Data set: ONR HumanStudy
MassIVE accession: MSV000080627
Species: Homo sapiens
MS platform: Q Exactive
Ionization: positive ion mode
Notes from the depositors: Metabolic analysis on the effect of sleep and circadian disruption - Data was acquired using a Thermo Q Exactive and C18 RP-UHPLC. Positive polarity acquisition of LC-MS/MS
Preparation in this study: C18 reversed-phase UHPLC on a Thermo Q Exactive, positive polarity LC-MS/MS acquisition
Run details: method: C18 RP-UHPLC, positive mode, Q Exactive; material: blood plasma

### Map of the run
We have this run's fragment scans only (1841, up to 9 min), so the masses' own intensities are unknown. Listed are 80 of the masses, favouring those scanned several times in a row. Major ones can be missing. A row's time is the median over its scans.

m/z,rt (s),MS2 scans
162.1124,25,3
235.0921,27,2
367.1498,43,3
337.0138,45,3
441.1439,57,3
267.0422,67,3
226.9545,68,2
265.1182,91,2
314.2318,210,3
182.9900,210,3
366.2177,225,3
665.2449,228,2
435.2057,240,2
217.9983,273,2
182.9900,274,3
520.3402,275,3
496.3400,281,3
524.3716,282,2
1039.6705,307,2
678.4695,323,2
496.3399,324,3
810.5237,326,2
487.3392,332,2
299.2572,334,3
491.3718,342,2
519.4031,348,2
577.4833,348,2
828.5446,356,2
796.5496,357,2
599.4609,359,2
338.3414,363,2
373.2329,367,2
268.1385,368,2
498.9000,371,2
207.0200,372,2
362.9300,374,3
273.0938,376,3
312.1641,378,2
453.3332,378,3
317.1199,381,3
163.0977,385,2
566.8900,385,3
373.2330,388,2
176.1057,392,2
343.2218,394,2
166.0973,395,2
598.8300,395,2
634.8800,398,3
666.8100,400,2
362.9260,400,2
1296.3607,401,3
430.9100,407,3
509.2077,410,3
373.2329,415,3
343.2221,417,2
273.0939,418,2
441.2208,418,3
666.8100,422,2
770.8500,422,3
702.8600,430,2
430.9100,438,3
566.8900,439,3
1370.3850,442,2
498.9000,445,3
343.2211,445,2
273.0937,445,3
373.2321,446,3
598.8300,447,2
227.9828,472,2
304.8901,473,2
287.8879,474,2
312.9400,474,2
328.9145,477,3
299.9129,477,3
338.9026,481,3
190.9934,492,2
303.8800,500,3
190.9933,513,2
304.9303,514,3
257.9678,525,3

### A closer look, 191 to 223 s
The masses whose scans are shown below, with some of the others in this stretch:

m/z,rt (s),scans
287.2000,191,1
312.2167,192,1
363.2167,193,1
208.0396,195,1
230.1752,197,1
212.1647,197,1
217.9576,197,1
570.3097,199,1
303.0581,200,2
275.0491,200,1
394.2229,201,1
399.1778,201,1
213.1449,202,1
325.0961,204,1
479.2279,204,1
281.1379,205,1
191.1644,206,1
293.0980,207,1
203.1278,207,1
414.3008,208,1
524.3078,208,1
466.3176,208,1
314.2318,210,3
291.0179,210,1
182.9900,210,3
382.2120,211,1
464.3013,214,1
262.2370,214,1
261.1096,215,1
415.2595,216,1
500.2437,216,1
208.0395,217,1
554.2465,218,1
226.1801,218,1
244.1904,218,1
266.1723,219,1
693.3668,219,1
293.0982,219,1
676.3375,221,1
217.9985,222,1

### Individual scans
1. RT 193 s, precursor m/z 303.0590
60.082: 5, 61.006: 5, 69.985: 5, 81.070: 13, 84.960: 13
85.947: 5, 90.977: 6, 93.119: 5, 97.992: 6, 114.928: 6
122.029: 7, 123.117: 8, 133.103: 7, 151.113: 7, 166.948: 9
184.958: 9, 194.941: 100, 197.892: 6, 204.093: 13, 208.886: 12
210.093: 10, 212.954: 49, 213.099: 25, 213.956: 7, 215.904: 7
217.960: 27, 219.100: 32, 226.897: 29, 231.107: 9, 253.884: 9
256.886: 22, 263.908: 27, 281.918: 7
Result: Likely inorganic or metal-containing ion.

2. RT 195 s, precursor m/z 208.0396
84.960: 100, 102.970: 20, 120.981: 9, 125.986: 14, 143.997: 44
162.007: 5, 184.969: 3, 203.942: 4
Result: Probably not a sample metabolite as such: calcium adduct ion, CaC7H10N3O2+.

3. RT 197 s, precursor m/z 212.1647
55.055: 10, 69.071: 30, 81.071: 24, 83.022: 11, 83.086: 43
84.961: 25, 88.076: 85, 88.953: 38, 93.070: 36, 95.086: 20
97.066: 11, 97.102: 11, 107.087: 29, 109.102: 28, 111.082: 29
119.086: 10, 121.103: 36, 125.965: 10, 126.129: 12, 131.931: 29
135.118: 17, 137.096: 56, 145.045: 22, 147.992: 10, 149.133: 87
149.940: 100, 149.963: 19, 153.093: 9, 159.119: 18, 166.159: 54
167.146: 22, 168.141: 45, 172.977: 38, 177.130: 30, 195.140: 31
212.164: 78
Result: The ion is C12H22NO2+.
Fragment ions: m/z 55.055 C4H7+ | m/z 69.071 C5H9+ | m/z 81.071 C6H9+ | m/z 83.086 C6H11+ | m/z 88.076 C4H10NO+ | m/z 93.070 C7H9+ | m/z 95.086 C7H11+ | m/z 97.066 C6H9O+ | m/z 97.102 C7H13+ | m/z 107.087 C8H11+ | m/z 109.102 C8H13+ | m/z 111.082 C7H11O+ | m/z 119.086 C9H11+ | m/z 126.129 C8H16N+ (loss of C4H6O2) | m/z 135.118 C10H15+ (loss of C2H7NO2) | m/z 137.096 C9H13O+ (loss of C3H9NO) | m/z 149.133 C11H17+ (loss of CH5NO2) | m/z 166.159 C11H20N+ (loss of CH2O2) | m/z 212.164 precursor
Candidates for C12H21NO2 [M+H]+, with the chance of each: azacyclotridecane-2,13-dione, O=C1CCCCCCCCCCC(=O)N1: 0.10 | other: 0.90

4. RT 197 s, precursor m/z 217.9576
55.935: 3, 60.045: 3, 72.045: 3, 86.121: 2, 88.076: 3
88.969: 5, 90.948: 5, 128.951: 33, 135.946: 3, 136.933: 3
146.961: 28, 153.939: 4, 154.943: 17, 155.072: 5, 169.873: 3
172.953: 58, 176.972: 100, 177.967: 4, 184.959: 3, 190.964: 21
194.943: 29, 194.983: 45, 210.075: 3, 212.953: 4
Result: Likely inorganic or metal-containing ion.

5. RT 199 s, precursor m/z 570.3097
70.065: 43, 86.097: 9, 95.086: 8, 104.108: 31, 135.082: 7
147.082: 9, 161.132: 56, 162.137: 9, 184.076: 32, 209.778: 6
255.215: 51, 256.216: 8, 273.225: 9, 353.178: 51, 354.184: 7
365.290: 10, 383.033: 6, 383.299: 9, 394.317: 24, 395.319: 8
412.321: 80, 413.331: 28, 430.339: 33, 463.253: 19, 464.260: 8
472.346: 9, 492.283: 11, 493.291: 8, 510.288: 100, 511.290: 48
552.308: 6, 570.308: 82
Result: Precursor loses C2H4O2 to 510.288. Small ions: 161.132 C12H17+, 104.108 C5H14NO+, 95.086 C7H11+, 86.097 C5H12N+, 70.065 C4H8N+. No confident formula. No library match.

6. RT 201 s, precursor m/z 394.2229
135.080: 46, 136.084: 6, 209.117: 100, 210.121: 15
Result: Formula C21H28O6, ion [M+NH4]+. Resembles Bisphenol A bis(2,3-dihydroxypropyl) ether (CC(C)(c1ccc(OCC(O)CO)cc1)c1ccc(OCC(O)CO)cc1) but not peak for peak; possibly an isomer.
Fragment ions: m/z 135.080 C9H11O+ | m/z 209.117 C12H17O3+

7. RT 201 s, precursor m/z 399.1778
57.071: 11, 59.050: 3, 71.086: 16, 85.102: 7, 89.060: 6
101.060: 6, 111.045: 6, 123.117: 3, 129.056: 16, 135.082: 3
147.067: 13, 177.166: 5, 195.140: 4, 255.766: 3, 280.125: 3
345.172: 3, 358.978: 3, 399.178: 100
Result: Appears at about the same time as scan 6, and together they fit one molecule, C21H28O6, as [M+NH4]+ there and [M+Na]+ here. Going by this scan only: Small ions: 123.117 C9H15+, 111.045 C6H7O2+, 89.060 C4H9O2+, 85.102 C6H13+, 71.086 C5H11+, 59.050 C3H7O+, 57.071 C4H9+. No confident formula. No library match.

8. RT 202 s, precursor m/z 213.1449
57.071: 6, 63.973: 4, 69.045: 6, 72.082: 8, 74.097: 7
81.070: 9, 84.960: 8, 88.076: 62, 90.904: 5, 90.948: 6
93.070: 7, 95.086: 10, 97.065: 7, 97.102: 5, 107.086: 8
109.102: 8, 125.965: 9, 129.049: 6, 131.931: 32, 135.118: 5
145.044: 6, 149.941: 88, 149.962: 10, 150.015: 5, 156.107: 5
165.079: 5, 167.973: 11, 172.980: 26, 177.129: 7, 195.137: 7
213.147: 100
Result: Small ions: 107.086 C8H11+, 74.097 C4H12N+. No confident formula. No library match.

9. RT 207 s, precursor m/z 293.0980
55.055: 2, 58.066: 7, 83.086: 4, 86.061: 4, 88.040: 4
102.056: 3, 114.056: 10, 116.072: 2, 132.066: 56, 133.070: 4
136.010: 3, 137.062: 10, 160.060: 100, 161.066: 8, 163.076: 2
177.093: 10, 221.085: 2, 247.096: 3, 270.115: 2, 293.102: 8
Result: [M+H]+ of EDTA (C10H16N2O8); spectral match. O=C(O)CN(CCN(CC(=O)O)CC(=O)O)CC(=O)O.
Fragment ions: m/z 86.061 C4H8NO+ | m/z 88.040 C3H6NO2+ | m/z 102.056 C4H8NO2+ | m/z 114.056 C5H8NO2+ | m/z 132.066 C5H10NO3+ | m/z 160.060 C6H10NO4+ (piece *CCN(CC(=O)O)CC(=O)O)

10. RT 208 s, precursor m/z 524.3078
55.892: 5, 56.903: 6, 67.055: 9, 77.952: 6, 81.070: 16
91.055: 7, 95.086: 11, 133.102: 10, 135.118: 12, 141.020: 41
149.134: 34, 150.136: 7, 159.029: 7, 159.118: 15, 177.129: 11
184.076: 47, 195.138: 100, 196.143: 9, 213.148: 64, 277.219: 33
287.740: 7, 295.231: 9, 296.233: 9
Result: Small ions: 133.102 C10H13+, 95.086 C7H11+, 91.055 C7H7+, 81.070 C6H9+, 67.055 C5H7+. No confident formula. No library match.

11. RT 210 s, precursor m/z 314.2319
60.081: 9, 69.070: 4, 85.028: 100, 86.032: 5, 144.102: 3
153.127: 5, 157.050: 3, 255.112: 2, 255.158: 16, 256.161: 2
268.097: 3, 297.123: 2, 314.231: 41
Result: acylcarnitine; CAR 10:1; C17H31NO4; [M+H]+.
Fragment ions: m/z 60.081 C3H10N+ | m/z 85.028 C4H5O2+ | m/z 153.127 C10H17O+ | m/z 255.158 C14H23O4+ (loss of C3H9N) | m/z 314.231 precursor

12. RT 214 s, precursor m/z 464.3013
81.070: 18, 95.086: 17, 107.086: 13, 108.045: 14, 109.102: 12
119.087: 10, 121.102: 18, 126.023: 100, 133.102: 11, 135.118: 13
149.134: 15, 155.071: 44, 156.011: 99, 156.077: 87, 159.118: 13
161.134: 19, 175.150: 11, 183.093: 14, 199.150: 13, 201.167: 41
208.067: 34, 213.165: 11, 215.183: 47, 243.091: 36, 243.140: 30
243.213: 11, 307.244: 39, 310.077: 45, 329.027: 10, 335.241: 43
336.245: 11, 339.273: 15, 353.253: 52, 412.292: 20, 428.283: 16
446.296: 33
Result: C26H42NO6+; most likely C26H41NO6 as [M+H]+. No structure assigned.

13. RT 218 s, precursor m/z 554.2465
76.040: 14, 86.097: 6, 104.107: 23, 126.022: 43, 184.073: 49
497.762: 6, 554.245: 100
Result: Small ions: 104.107 C5H14NO+, 86.097 C5H12N+, 76.040 C2H6NO2+. No confident formula. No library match.

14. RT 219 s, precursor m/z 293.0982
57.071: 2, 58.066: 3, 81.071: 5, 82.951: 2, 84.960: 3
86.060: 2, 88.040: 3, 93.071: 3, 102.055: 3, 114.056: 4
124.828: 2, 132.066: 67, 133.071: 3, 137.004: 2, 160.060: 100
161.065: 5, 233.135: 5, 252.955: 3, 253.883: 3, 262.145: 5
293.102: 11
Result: Neutral formula C10H16N2O8 ([M+H]+); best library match EDTA, SMILES O=C(O)CN(CCN(CC(=O)O)CC(=O)O)CC(=O)O.
Fragment ions: m/z 86.060 C4H8NO+ | m/z 88.040 C3H6NO2+ | m/z 102.055 C4H8NO2+ | m/z 114.056 C5H8NO2+ | m/z 132.066 C5H10NO3+ | m/z 160.060 C6H10NO4+ (piece *CCN(CC(=O)O)CC(=O)O)

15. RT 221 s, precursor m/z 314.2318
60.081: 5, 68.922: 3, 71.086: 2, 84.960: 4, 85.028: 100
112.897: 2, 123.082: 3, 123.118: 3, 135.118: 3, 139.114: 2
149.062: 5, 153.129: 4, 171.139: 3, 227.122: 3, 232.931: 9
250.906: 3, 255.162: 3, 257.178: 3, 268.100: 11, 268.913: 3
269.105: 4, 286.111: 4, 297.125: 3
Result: acylcarnitine; CAR 10:1; C17H31NO4; [M+H]+. The chain is known only by its carbons and double bonds.
Fragment ions: m/z 60.081 C3H10N+ | m/z 85.028 C4H5O2+

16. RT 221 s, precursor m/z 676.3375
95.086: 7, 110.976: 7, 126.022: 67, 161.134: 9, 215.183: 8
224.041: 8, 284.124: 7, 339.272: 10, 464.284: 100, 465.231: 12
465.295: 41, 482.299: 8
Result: C32H54NO12S+; most likely C32H53NO12S as [M+H]+. No structure assigned.
Fragment ions: m/z 95.086 C7H11+ | m/z 110.976 CH3O4S+ | m/z 126.022 C2H8NO3S+ | m/z 215.183 C13H27S+ | m/z 224.041 C6H10NO8+ | m/z 339.272 C21H39OS+ | m/z 482.299 C22H44NO10+
Candidates for C32H53NO12S [M+H]+, with the chance of each: CC(CCC(=O)NCCS(=O)(=O)O)C1CCC2C3CCC4CC(OC5OC(C(=O)O)C(O)C(O)C5O)CCC4(CO)C3CCC12C (in silico): 0.05 | CC(CCC(=O)NCCS(=O)(=O)O)C1CCC2C3C(OC4OC(C(=O)O)C(O)C(O)C4O)CC4CC(O)CCC4(C)C3CCC12C (in silico): 0.04 | CC(CCC(=O)NCCS(=O)(=O)O)C1CCC2C3CC(O)C4CC(OC5OC(C(=O)O)C(O)C(O)C5O)CCC4(C)C3CCC12C: 0.03 | other: 0.88

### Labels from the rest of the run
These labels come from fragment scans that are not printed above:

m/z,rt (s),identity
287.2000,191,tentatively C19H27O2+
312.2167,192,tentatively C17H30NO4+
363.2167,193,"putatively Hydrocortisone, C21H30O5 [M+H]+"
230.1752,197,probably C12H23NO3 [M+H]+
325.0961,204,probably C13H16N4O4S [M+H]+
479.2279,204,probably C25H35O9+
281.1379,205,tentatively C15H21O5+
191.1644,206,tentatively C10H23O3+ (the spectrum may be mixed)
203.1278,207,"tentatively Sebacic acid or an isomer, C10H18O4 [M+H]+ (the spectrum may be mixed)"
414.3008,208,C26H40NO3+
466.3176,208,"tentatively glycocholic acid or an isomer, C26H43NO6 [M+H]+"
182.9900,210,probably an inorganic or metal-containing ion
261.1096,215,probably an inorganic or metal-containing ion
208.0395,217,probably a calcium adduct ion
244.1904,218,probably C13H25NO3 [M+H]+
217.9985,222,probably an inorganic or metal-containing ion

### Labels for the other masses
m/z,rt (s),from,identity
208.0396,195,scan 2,probably a calcium adduct ion
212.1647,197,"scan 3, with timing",probably [M+H-H2O]+ of the molecule that gives 230.1752 (C12H23NO3)
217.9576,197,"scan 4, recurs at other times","probably an inorganic or metal-containing ion (perhaps background, or a peak's tail)"
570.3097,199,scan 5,unknown
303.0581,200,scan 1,probably an inorganic or metal-containing ion
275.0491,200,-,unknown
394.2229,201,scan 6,"tentatively Bisphenol A bis(2,3-dihydroxypropyl) ether or an isomer, C21H28O6 [M+NH4]+, usually a lab contaminant"
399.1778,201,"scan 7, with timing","probably [M+Na]+ of the molecule that gives 394.2229 (tentatively Bisphenol A bis(2,3-dihydroxypropyl) ether or an isomer), usually a lab contaminant"
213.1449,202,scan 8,unknown
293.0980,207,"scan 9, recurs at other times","putatively EDTA, C10H16N2O8 [M+H]+, usually a lab contaminant (perhaps background, or a peak's tail)"
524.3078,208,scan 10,unknown
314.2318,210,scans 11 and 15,"CAR 10:1, C17H31NO4 [M+H]+"
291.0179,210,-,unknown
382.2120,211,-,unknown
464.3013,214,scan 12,probably C26H41NO6 [M+H]+
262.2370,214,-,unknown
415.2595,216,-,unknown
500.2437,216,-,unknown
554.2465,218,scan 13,unknown
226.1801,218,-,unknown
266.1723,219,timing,probably [M+Na]+ of the molecule that gives 244.1904 (C13H25NO3)
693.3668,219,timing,probably [M+NH4]+ of the molecule that gives 676.3375 (C32H53NO12S)
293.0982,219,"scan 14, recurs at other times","putatively EDTA, C10H16N2O8 [M+H]+, usually a lab contaminant (perhaps background, or a peak's tail)"
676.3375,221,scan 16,probably C32H53NO12S [M+H]+

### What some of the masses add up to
- At 197 s, 2 masses probably come from one molecule, C12H23NO3: 230.1752 [M+H]+ and 212.1647 [M+H-H2O]+.
- At 201 s, 2 masses probably come from one molecule, tentatively Bisphenol A bis(2,3-dihydroxypropyl) ether or an isomer (C21H28O6), usually a lab contaminant: 394.2229 [M+NH4]+ and 399.1778 [M+Na]+.
- At 218 s, 2 masses probably come from one molecule, C13H25NO3: 244.1904 [M+H]+ and 266.1723 [M+Na]+.
- At 221 s, 2 masses probably come from one molecule, C32H53NO12S: 676.3375 [M+H]+ and 693.3668 [M+NH4]+.